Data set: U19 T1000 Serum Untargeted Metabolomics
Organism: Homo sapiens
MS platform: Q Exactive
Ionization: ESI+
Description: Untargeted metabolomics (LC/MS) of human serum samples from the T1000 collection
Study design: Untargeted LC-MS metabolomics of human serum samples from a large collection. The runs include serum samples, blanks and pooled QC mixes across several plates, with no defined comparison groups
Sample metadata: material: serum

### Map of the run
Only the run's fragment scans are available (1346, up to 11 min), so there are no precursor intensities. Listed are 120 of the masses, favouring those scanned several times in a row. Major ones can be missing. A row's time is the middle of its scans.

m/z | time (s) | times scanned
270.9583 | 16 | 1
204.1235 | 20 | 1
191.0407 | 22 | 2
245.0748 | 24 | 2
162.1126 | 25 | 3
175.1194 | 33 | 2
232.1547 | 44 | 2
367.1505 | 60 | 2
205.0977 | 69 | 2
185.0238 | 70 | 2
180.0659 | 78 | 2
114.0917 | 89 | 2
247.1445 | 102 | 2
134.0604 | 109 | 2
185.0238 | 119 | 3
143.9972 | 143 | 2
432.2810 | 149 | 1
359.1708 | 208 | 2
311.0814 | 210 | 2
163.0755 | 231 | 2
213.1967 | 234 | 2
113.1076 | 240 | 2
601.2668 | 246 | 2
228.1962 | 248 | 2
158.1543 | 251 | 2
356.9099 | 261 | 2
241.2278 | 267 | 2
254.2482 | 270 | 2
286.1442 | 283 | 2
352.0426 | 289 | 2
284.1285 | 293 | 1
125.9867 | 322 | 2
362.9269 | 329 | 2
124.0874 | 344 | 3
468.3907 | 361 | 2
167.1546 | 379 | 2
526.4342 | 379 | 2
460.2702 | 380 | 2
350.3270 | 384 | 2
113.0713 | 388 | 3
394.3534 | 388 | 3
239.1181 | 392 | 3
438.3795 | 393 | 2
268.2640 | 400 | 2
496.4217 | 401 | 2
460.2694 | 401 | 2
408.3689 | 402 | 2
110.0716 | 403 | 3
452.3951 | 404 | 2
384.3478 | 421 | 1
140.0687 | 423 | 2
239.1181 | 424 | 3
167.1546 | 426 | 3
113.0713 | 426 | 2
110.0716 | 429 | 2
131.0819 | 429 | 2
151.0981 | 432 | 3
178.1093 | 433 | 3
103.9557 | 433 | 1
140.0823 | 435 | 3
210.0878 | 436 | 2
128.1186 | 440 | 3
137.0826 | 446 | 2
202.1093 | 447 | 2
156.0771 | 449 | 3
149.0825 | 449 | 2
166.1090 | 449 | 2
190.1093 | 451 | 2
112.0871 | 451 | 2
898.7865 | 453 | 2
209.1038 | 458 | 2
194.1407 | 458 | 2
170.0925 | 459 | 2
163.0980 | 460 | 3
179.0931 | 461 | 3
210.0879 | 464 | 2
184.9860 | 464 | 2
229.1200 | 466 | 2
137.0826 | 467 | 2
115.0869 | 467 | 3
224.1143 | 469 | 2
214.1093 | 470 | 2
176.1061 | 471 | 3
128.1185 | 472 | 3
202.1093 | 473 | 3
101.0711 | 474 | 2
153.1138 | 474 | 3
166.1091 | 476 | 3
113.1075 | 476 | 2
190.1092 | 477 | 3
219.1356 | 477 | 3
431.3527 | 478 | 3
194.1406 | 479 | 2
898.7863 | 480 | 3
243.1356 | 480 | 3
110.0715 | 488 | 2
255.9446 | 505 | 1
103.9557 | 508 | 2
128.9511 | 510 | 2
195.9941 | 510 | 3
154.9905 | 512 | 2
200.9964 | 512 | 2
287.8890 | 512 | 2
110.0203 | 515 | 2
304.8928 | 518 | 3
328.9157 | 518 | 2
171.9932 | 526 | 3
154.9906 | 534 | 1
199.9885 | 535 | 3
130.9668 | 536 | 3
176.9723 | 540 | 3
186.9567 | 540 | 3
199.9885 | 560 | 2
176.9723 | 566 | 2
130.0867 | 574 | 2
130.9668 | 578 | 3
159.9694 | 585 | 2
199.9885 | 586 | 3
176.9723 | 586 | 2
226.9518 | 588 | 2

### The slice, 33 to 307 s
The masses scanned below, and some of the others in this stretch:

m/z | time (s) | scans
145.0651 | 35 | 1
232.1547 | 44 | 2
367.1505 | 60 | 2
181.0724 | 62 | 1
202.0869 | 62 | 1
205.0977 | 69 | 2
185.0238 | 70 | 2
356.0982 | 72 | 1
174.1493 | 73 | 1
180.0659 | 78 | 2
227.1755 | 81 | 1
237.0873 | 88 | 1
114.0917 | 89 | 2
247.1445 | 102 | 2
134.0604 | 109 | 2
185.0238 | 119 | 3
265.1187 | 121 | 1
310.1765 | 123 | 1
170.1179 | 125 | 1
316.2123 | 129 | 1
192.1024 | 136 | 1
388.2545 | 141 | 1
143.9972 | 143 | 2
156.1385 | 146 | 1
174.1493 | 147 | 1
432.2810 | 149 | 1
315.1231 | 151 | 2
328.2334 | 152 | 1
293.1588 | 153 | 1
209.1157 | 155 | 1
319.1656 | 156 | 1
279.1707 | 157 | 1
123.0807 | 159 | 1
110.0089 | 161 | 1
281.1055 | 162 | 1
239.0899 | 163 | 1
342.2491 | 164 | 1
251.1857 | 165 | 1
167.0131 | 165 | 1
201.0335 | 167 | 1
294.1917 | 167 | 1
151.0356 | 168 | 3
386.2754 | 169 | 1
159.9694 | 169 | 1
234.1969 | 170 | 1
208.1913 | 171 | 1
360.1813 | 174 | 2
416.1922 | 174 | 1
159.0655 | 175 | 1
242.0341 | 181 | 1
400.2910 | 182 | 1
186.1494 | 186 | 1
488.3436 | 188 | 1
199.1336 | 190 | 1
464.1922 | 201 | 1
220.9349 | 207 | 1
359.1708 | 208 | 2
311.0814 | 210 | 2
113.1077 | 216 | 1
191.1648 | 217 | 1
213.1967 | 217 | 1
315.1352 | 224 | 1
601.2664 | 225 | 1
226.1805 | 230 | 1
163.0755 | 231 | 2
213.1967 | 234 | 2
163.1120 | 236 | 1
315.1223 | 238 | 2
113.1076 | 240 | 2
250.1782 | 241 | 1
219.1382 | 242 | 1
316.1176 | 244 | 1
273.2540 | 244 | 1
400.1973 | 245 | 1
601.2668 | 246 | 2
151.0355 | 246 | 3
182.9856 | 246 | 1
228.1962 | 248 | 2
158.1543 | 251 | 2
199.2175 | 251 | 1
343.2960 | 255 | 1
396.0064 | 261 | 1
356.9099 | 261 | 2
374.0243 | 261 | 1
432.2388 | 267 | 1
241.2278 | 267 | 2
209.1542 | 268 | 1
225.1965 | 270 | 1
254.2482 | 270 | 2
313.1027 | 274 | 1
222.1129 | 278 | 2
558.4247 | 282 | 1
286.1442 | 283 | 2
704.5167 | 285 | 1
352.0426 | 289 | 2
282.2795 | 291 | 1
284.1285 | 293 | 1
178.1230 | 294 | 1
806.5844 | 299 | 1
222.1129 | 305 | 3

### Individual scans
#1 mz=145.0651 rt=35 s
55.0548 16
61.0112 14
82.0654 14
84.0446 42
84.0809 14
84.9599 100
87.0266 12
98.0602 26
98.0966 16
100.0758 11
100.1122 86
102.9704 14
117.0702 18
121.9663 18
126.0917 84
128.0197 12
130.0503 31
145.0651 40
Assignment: Losses from the precursor: CO to 117.0702. Small ions: 117.0702 C9H9+, 98.0966 C6H12N+, 84.0809 C5H10N+, 82.0654 C5H8N+. No confident formula. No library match.

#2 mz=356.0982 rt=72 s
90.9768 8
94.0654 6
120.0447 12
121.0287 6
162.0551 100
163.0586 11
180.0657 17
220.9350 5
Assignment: Best ion formula, uncertain: C15H18NO9+. Another ion of the same compound would help confirm this. Confidence 0.57.
Annotated peaks:
94.0654 C6H8N+
120.0447 C7H6NO+
121.0287 C7H5O2+
162.0551 C9H8NO2+
180.0657 C9H10NO3+

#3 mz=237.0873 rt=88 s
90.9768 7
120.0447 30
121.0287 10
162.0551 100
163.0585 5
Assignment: Likely 2-[(4-acetamidobenzoyl)amino]acetic acid, CC(=O)Nc1ccc(C(=O)NCC(=O)O)cc1 (C11H12N2O4, [M+H]+). Confidence 0.71. Class: Benzene and substituted derivatives.
Annotated peaks:
120.0447 C7H6NO+
121.0287 C7H5O2+
162.0551 C9H8NO2+
Chance of each structure for C11H12N2O4 [M+H]+:
2-[(4-acetamidobenzoyl)amino]acetic acid, CC(=O)Nc1ccc(C(=O)NCC(=O)O)cc1: 71%
something else: 29%

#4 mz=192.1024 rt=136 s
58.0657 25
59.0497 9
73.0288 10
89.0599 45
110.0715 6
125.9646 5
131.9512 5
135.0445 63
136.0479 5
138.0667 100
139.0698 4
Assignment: Best ion formula, uncertain: C11H14NO2+. Another ion of the same compound would help confirm this. Confidence 0.81.
Annotated peaks:
58.0657 C3H8N+
59.0497 C3H7O+
73.0288 C3H5O2+
135.0445 C8H7O2+

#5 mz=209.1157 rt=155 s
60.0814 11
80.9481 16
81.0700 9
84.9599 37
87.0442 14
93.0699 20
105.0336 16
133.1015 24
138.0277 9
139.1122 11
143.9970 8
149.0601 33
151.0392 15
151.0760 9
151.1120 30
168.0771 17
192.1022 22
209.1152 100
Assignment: Best ion formula, uncertain: C10H18NaO3+. This spectrum alone may not be enough to confirm it.

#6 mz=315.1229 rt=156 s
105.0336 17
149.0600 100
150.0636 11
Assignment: Tentatively Diethylene glycol dibenzoate, O=C(OCCOCCOC(=O)c1ccccc1)c1ccccc1 (C18H18O5, [M+H]+). Confidence 0.68.
Annotated peaks:
105.0336 C7H5O+
149.0600 C9H9O2+
Chance of each structure for C18H18O5 [M+H]+:
Diethylene glycol dibenzoate, O=C(OCCOCCOC(=O)c1ccccc1)c1ccccc1: 68%
something else: 32%

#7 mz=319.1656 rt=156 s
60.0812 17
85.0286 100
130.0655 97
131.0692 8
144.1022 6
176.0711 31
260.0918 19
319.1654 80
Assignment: Tentatively C[N+](C)(C)CC(CC(=O)[O-])OC(=O)Cc1c[nH]c2ccccc12 (C17H22N2O4, [M+H]+). Confidence 0.62. Class: Indoles and derivatives.
Annotated peaks:
60.0812 C3H10N+
85.0286 C4H5O2+
130.0655 C9H8N+
144.1022 C7H14NO2+
176.0711 C10H10NO2+
260.0918 C14H14NO4+
319.1654 C17H23N2O4+ precursor
Chance of each structure for C17H22N2O4 [M+H]+:
C[N+](C)(C)CC(CC(=O)[O-])OC(=O)Cc1c[nH]c2ccccc12: 62%
something else: 38%

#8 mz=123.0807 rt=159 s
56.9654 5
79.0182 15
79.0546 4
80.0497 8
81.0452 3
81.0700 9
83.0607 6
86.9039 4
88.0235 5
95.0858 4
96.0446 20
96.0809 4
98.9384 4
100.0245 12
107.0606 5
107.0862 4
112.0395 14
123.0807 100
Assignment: The ion is C8H11O+. Possibly formed in the source.

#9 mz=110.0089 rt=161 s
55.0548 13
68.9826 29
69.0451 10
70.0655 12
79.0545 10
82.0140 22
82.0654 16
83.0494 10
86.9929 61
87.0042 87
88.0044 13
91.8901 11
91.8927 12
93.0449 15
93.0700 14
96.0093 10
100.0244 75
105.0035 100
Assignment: Likely magnesium adduct ion: MgC3H4NO2+. Confidence 0.79.

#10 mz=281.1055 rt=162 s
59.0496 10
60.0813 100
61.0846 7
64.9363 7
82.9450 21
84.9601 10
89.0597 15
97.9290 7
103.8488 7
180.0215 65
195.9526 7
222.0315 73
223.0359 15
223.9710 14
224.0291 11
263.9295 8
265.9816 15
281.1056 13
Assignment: C14H18ClN2O2+; most likely C14H18ClN2O2 as [M]+. No structure assigned. Confidence 0.79.
Annotated peaks:
59.0496 C3H7O+
60.0813 C3H10N+
180.0215 C9H7ClNO+
222.0315 C11H9ClNO2+
281.1056 C14H18ClN2O2+ precursor
Chance of each structure for C14H18ClN2O2 [M]+:
C[N+](C)(C)C(Cc1c[nH]c2ccc(Cl)cc12)C(=O)O (in silico): 8%
C[N+](C)(C)C(Cc1c[nH]c2c(Cl)cccc12)C(=O)O (in silico): 8%
something else: 84%

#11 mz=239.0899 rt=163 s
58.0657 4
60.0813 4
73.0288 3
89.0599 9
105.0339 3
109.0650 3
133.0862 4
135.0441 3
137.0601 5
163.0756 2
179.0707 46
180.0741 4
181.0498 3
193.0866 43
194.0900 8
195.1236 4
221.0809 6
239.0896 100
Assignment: Best ion formula, uncertain: C10H16NaO5+. Another ion of the same compound would help confirm this. Confidence 0.68.
Annotated peaks:
73.0288 C3H5O2+
89.0599 C4H9O2+
105.0339 C7H5O+
109.0650 C7H9O+
133.0862 C6H13O3+
135.0441 C8H7O2+
137.0601 C8H9O2+
163.0756 C10H11O2+
179.0707 C10H11O3+
239.0896 C10H16NaO5+ precursor

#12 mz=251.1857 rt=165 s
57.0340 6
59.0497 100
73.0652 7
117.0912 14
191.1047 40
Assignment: Tentatively Tetrapropylene glycol, CC(O)COC(C)COC(C)COC(C)CO (C12H26O5, [M+H]+). Confidence 0.52. Class: Organooxygen compounds.
Annotated peaks:
57.0340 C3H5O+
59.0497 C3H7O+
73.0652 C4H9O+
117.0912 C6H13O2+
Chance of each structure for C12H26O5 [M+H]+:
Tetrapropylene glycol, CC(O)COC(C)COC(C)COC(C)CO: 52%
CC(O)COC(C)COCC(C)OCC(C)O: 5%
1-[2-[2-(2-hydroxypropoxy)propoxy]propoxy]propan-2-ol, CC(O)COCC(C)OCC(C)OCC(C)O: 5%
CC(O)COCC(C)OC(C)COCC(C)O: 5%
something else: 33%

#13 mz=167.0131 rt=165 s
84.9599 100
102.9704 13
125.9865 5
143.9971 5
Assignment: Reads as inorganic or metal-containing ion. Confidence 0.80.

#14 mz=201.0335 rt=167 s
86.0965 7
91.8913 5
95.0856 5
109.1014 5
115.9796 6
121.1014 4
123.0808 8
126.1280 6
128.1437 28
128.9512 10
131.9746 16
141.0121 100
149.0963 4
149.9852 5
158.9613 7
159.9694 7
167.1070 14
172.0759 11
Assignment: Best ion formula, uncertain: C7H9N2O3S+. Confidence 0.59.
Annotated peaks:
115.9796 C3H2NO2S+
131.9746 C3H2NO3S+
141.0121 C5H5N2OS+

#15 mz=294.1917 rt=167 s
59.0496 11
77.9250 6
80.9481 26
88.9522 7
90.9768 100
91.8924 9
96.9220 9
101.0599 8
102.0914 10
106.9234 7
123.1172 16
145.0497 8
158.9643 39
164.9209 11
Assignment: Reads as inorganic or metal-containing ion. Confidence 0.80.

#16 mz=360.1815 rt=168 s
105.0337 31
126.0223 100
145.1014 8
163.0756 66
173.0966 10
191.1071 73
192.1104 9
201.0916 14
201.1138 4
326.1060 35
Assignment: Best ion formula, uncertain: C20H26NO5+. Confidence 0.60.
Annotated peaks:
105.0337 C7H5O+
145.1014 C11H13+
163.0756 C10H11O2+
173.0966 C12H13O+
191.1071 C12H15O2+
201.0916 C13H13O2+
Chance of each structure for C20H22O5 [M+NH4]+:
Di(propylene glycol) dibenzoate, CC(COCC(C)OC(=O)c1ccccc1)OC(=O)c1ccccc1: 11%
something else: 89%

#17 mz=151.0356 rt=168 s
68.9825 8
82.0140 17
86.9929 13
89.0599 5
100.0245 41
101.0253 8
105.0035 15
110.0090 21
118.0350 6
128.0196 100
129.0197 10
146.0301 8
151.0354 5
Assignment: Likely magnesium adduct ion: MgC5H7N2O2+. Confidence 0.79.

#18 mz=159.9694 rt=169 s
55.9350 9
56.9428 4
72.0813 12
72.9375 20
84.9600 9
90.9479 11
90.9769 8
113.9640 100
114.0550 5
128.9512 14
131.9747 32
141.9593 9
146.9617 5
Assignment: Reads as inorganic or metal-containing ion. Confidence 0.80.

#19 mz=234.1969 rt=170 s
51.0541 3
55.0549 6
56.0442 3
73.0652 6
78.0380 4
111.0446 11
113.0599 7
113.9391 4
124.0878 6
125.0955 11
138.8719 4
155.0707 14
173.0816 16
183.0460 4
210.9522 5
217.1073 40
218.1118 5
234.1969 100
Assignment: Small ions: 55.0549 C4H7+. No confident formula. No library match.

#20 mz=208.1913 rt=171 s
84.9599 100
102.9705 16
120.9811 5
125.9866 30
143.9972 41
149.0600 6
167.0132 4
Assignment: Best ion formula, uncertain: C10H26NO3+. This spectrum alone may not be enough to confirm it. Some main peaks are unassigned, so the spectrum may be mixed.

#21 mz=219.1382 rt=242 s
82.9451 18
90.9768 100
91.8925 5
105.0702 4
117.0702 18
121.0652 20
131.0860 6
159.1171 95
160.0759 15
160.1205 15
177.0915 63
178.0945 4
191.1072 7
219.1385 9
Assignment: The ion is C14H19O2+. Confidence 1.00.
Annotated peaks:
105.0702 C8H9+
117.0702 C9H9+
121.0652 C8H9O+
131.0860 C10H11+
159.1171 C12H15+
177.0915 C11H13O2+
191.1072 C12H15O2+
219.1385 C14H19O2+ precursor

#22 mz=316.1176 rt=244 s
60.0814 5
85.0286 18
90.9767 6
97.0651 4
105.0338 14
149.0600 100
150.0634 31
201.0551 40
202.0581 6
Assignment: Best ion formula, uncertain: C17H18NO5+. A better scan would help confirm this. Confidence 0.73.
Annotated peaks:
60.0814 C3H10N+
85.0286 C4H5O2+
97.0651 C6H9O+
105.0338 C7H5O+
149.0600 C9H9O2+
201.0551 C12H9O3+

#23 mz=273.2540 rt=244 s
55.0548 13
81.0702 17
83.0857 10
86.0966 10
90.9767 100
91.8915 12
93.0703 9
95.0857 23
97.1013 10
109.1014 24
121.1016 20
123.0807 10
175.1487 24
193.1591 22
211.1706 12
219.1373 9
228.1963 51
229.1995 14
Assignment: Losses from the precursor: C2H7N to 228.1963. Small ions: 109.1014 C8H13+, 97.1013 C7H13+, 95.0857 C7H11+, 86.0966 C5H12N+, 83.0857 C6H11+, 81.0702 C6H9+, 55.0548 C4H7+. No confident formula. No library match.

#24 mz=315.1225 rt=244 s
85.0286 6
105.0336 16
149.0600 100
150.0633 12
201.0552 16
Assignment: Tentatively Diethylene glycol dibenzoate, O=C(OCCOCCOC(=O)c1ccccc1)c1ccccc1 (C18H18O5, [M+H]+). Confidence 0.67.
Annotated peaks:
85.0286 C4H5O2+
105.0336 C7H5O+
149.0600 C9H9O2+
201.0552 C12H9O3+
Chance of each structure for C18H18O5 [M+H]+:
Diethylene glycol dibenzoate, O=C(OCCOCCOC(=O)c1ccccc1)c1ccccc1: 67%
something else: 33%

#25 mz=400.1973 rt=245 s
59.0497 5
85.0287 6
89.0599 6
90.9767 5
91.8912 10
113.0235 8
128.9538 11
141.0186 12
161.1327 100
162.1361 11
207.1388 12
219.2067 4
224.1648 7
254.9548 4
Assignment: Tentatively CC(C)Cc1ccc(C(C)C(=O)OC2OC(C(=O)O)C(O)C(O)C2O)cc1 or a related isomer (C19H26O8, [M+NH4]+). Confidence 0.69. Class: Organooxygen compounds.
Annotated peaks:
59.0497 C3H7O+
85.0287 C4H5O2+
89.0599 C4H9O2+
113.0235 C5H5O3+
141.0186 C6H5O4+
161.1327 C12H17+
207.1388 C13H19O2+
224.1648 C13H22NO2+

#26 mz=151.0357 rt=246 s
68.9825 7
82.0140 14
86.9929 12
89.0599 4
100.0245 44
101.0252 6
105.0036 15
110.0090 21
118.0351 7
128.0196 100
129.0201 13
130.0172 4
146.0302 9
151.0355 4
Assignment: Likely magnesium adduct ion: MgC5H7N2O2+. Confidence 0.79.

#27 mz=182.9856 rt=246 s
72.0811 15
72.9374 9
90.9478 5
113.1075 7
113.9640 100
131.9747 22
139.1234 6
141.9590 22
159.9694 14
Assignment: Reads as inorganic or metal-containing ion. Confidence 0.80.

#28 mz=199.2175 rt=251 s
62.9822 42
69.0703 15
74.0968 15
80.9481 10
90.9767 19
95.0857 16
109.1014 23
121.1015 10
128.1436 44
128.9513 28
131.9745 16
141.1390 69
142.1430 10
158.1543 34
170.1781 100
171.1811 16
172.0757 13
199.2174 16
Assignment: Small ions: 141.1390 C8H17N2+, 128.1436 C8H18N+, 74.0968 C4H12N+, 69.0703 C5H9+. Tentative formulas, best first: C12H27N2+ 0.22. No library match.

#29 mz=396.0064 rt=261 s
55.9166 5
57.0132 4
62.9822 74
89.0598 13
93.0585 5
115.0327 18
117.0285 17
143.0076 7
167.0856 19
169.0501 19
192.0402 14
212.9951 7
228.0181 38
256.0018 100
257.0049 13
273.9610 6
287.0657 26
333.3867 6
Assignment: Small ions: 169.0501 C8H9O4+, 89.0598 C4H9O2+. No confident formula. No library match.

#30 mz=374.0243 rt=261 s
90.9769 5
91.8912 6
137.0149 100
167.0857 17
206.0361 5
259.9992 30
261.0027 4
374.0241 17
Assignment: [M+Na]+ of C14H13N3O4S2. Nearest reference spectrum Meloxicam, Cc1cnc(NC(=O)C2=C(O)c3ccccc3S(=O)(=O)N2C)s1; the fit is partial, so an isomer is as likely. Ambiguous: Cc1cnc(NC(=O)C2C(=O)c3ccccc3S(=O)(=O)N2C)s1 fits too.
Annotated peaks:
137.0149 C4H6N2NaS+
259.9992 C10H7NNaO4S+
374.0241 C14H13N3NaO4S2+ precursor

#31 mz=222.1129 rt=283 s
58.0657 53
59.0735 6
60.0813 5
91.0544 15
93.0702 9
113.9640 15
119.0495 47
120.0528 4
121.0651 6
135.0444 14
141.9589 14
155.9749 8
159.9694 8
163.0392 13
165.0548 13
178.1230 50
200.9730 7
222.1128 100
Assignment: The ion is C12H16NO3+. Confidence 1.00.
Annotated peaks:
58.0657 C3H8N+
60.0813 C3H10N+
91.0544 C7H7+
93.0702 C7H9+
119.0495 C8H7O+
121.0651 C8H9O+
135.0444 C8H7O2+
163.0392 C9H7O3+
165.0548 C9H9O3+
178.1230 C11H16NO+
222.1128 C12H16NO3+ precursor

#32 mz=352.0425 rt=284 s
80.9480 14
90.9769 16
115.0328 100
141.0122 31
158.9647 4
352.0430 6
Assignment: [M+H]+, C14H13N3O4S2, Cc1cnc(NC(=O)C2=C(O)c3ccccc3S(=O)(=O)N2C)s1, Meloxicam [level 2] Could also be Cc1cnc(NC(=O)C2C(=O)c3ccccc3S(=O)(=O)N2C)s1. Class: Benzothiazines.
Annotated peaks:
115.0328 C4H7N2S+
141.0122 C5H5N2OS+
352.0430 C14H14N3O4S2+ precursor

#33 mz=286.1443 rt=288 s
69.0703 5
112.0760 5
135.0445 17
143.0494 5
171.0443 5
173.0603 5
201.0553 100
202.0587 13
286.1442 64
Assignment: Level 2: Piperine | C17H19NO3 | [M+H]+ | O=C(C=CC=Cc1ccc2c(c1)OCO2)N1CCCCC1 Regioisomers cannot be ruled out by MS2.
Annotated peaks:
69.0703 C5H9+
112.0760 C6H10NO+
135.0445 C8H7O2+
143.0494 C10H7O+
171.0443 C11H7O2+
173.0603 C11H9O2+
201.0553 C12H9O3+
286.1442 C17H20NO3+ precursor

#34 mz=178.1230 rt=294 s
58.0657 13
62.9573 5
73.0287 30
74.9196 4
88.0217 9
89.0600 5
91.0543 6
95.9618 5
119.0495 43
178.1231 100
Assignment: The ion is C11H16NO+. Confidence 1.00.
Annotated peaks:
58.0657 C3H8N+
91.0543 C7H7+
119.0495 C8H7O+
178.1231 C11H16NO+ precursor
Chance of each structure for C11H16NO [M]+:
trimethyl(phenacyl)azanium, C[N+](C)(C)CC(=O)c1ccccc1: 22%
(2-formylphenyl)methyl-trimethylazanium, C[N+](C)(C)Cc1ccccc1C=O: 14%
(3-formylphenyl)methyl-trimethylazanium, C[N+](C)(C)Cc1cccc(C=O)c1: 10%
(4-formylphenyl)methyl-trimethylazanium, C[N+](C)(C)Cc1ccc(C=O)cc1: 3%
something else: 51%

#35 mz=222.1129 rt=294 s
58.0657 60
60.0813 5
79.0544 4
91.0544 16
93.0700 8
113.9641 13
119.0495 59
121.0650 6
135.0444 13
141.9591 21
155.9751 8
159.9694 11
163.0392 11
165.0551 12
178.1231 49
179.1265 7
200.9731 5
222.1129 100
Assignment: The ion is C12H16NO3+. Confidence 1.00.
Annotated peaks:
58.0657 C3H8N+
60.0813 C3H10N+
79.0544 C6H7+
91.0544 C7H7+
93.0700 C7H9+
119.0495 C8H7O+
121.0650 C8H9O+
135.0444 C8H7O2+
163.0392 C9H7O3+
165.0551 C9H9O3+
178.1231 C11H16NO+
222.1129 C12H16NO3+ precursor

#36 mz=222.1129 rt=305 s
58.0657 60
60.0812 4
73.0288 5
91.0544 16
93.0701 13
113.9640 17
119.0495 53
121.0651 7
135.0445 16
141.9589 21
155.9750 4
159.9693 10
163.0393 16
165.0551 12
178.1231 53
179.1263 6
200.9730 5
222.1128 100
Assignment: The ion is C12H16NO3+. Confidence 1.00.
Annotated peaks:
58.0657 C3H8N+
60.0812 C3H10N+
73.0288 C3H5O2+
91.0544 C7H7+
93.0701 C7H9+
119.0495 C8H7O+
121.0651 C8H9O+
135.0445 C8H7O2+
163.0393 C9H7O3+
165.0551 C9H9O3+
178.1231 C11H16NO+
222.1128 C12H16NO3+ precursor

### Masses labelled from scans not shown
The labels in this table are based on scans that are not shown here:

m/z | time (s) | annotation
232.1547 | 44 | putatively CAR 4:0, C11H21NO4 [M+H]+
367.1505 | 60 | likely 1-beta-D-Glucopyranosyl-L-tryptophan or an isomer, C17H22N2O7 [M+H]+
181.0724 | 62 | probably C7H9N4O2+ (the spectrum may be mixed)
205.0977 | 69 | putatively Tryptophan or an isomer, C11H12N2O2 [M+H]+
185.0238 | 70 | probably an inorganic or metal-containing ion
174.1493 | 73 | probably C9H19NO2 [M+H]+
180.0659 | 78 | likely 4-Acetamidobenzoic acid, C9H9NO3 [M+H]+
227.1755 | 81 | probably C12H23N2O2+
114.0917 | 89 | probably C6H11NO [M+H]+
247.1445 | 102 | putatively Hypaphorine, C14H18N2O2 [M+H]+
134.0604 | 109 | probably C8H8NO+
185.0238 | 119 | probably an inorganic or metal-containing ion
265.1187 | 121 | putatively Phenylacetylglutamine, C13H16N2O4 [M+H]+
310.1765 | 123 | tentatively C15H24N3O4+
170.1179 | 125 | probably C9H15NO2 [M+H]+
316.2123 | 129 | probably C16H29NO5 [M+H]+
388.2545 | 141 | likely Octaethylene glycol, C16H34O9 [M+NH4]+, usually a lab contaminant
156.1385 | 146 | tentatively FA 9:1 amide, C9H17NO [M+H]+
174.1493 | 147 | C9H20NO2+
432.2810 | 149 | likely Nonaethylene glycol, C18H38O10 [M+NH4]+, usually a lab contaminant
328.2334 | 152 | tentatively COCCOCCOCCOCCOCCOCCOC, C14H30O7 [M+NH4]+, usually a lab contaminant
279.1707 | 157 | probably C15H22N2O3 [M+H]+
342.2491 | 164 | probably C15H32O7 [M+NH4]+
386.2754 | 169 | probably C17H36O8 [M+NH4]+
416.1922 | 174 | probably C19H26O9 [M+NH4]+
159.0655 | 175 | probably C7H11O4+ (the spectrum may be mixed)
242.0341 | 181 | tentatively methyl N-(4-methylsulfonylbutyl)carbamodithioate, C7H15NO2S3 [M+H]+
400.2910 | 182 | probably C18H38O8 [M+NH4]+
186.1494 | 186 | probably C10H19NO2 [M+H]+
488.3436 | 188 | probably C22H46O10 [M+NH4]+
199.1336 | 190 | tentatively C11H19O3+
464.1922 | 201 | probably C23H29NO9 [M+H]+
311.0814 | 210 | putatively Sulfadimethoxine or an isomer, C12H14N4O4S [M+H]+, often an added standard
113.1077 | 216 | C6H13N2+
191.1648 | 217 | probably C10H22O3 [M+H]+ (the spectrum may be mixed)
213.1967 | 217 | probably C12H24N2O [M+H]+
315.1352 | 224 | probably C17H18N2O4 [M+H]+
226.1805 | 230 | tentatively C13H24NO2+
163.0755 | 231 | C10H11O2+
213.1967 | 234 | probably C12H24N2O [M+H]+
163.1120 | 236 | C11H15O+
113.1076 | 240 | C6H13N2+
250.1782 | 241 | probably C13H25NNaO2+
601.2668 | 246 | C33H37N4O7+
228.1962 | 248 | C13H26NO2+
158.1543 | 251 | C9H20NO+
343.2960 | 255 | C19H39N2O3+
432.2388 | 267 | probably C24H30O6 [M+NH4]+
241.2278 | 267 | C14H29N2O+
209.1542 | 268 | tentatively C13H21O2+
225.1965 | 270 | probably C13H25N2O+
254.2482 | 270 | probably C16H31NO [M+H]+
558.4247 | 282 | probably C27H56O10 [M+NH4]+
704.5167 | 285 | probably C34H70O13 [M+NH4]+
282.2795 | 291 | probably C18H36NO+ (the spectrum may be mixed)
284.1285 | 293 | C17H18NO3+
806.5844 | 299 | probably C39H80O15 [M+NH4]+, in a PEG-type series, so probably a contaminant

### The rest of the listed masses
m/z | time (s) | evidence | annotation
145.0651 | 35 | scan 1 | not assigned
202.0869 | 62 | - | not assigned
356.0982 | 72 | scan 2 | tentatively C15H18NO9+
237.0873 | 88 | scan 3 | likely 2-[(4-acetamidobenzoyl)amino]acetic acid, C11H12N2O4 [M+H]+
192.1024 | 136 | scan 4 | tentatively C11H14NO2+
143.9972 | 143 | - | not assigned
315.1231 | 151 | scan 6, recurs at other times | tentatively Diethylene glycol dibenzoate, C18H18O5 [M+H]+, usually a lab contaminant (perhaps background, or a peak's tail)
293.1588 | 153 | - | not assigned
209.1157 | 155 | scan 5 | tentatively C10H18NaO3+
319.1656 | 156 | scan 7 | tentatively C[N+](C)(C)CC(CC(=O)[O-])OC(=O)Cc1c[nH]c2ccccc12, C17H22N2O4 [M+H]+
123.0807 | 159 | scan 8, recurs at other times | probably C8H11O+ (perhaps background, or a peak's tail)
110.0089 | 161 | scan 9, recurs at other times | probably a magnesium adduct ion (perhaps background, or a peak's tail)
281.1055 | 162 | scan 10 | probably C14H18ClN2O2 [M]+
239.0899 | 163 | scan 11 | tentatively C10H16NaO5+
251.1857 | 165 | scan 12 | tentatively Tetrapropylene glycol, C12H26O5 [M+H]+, usually a lab contaminant
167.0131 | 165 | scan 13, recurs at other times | probably an inorganic or metal-containing ion (perhaps background, or a peak's tail)
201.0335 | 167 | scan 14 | tentatively C7H9N2O3S+
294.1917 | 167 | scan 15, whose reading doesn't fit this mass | not assigned
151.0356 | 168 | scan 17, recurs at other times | probably a magnesium adduct ion (perhaps background, or a peak's tail)
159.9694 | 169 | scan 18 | probably an inorganic or metal-containing ion
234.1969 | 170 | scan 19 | not assigned
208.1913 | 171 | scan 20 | tentatively C10H26NO3+ (the spectrum may be mixed)
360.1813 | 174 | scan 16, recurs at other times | tentatively C20H26NO5+ (perhaps background, or a peak's tail)
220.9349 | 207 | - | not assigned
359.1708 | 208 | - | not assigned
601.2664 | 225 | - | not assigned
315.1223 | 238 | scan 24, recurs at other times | tentatively Diethylene glycol dibenzoate, C18H18O5 [M+H]+, usually a lab contaminant (perhaps background, or a peak's tail)
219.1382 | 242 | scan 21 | C14H19O2+
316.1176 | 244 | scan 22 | tentatively C17H18NO5+
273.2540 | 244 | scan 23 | not assigned
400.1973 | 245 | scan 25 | tentatively CC(C)Cc1ccc(C(C)C(=O)OC2OC(C(=O)O)C(O)C(O)C2O)cc1 or an isomer, C19H26O8 [M+NH4]+
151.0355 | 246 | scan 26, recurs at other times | probably a magnesium adduct ion (perhaps background, or a peak's tail)
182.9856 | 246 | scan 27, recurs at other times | probably an inorganic or metal-containing ion (perhaps background, or a peak's tail)
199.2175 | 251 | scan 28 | not assigned
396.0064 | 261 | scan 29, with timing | probably [M+2Na-H]+ of the molecule that gives 374.0243 (tentatively Meloxicam or an isomer)
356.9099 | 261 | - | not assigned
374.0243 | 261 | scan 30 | tentatively Meloxicam or an isomer, C14H13N3O4S2 [M+Na]+
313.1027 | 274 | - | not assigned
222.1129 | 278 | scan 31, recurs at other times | C12H16NO3+ (perhaps background, or a peak's tail)
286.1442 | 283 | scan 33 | putatively Piperine, C17H19NO3 [M+H]+
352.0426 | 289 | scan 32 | putatively Meloxicam or an isomer, C14H13N3O4S2 [M+H]+
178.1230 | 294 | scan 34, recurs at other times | C11H16NO+ (perhaps background, or a peak's tail)
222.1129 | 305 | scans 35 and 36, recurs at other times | C12H16NO3+ (perhaps background, or a peak's tail)

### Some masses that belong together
- At 261 s, 2 masses probably come from one molecule, tentatively Meloxicam or an isomer (C14H13N3O4S2): 374.0243 [M+Na]+ and 396.0064 [M+2Na-H]+.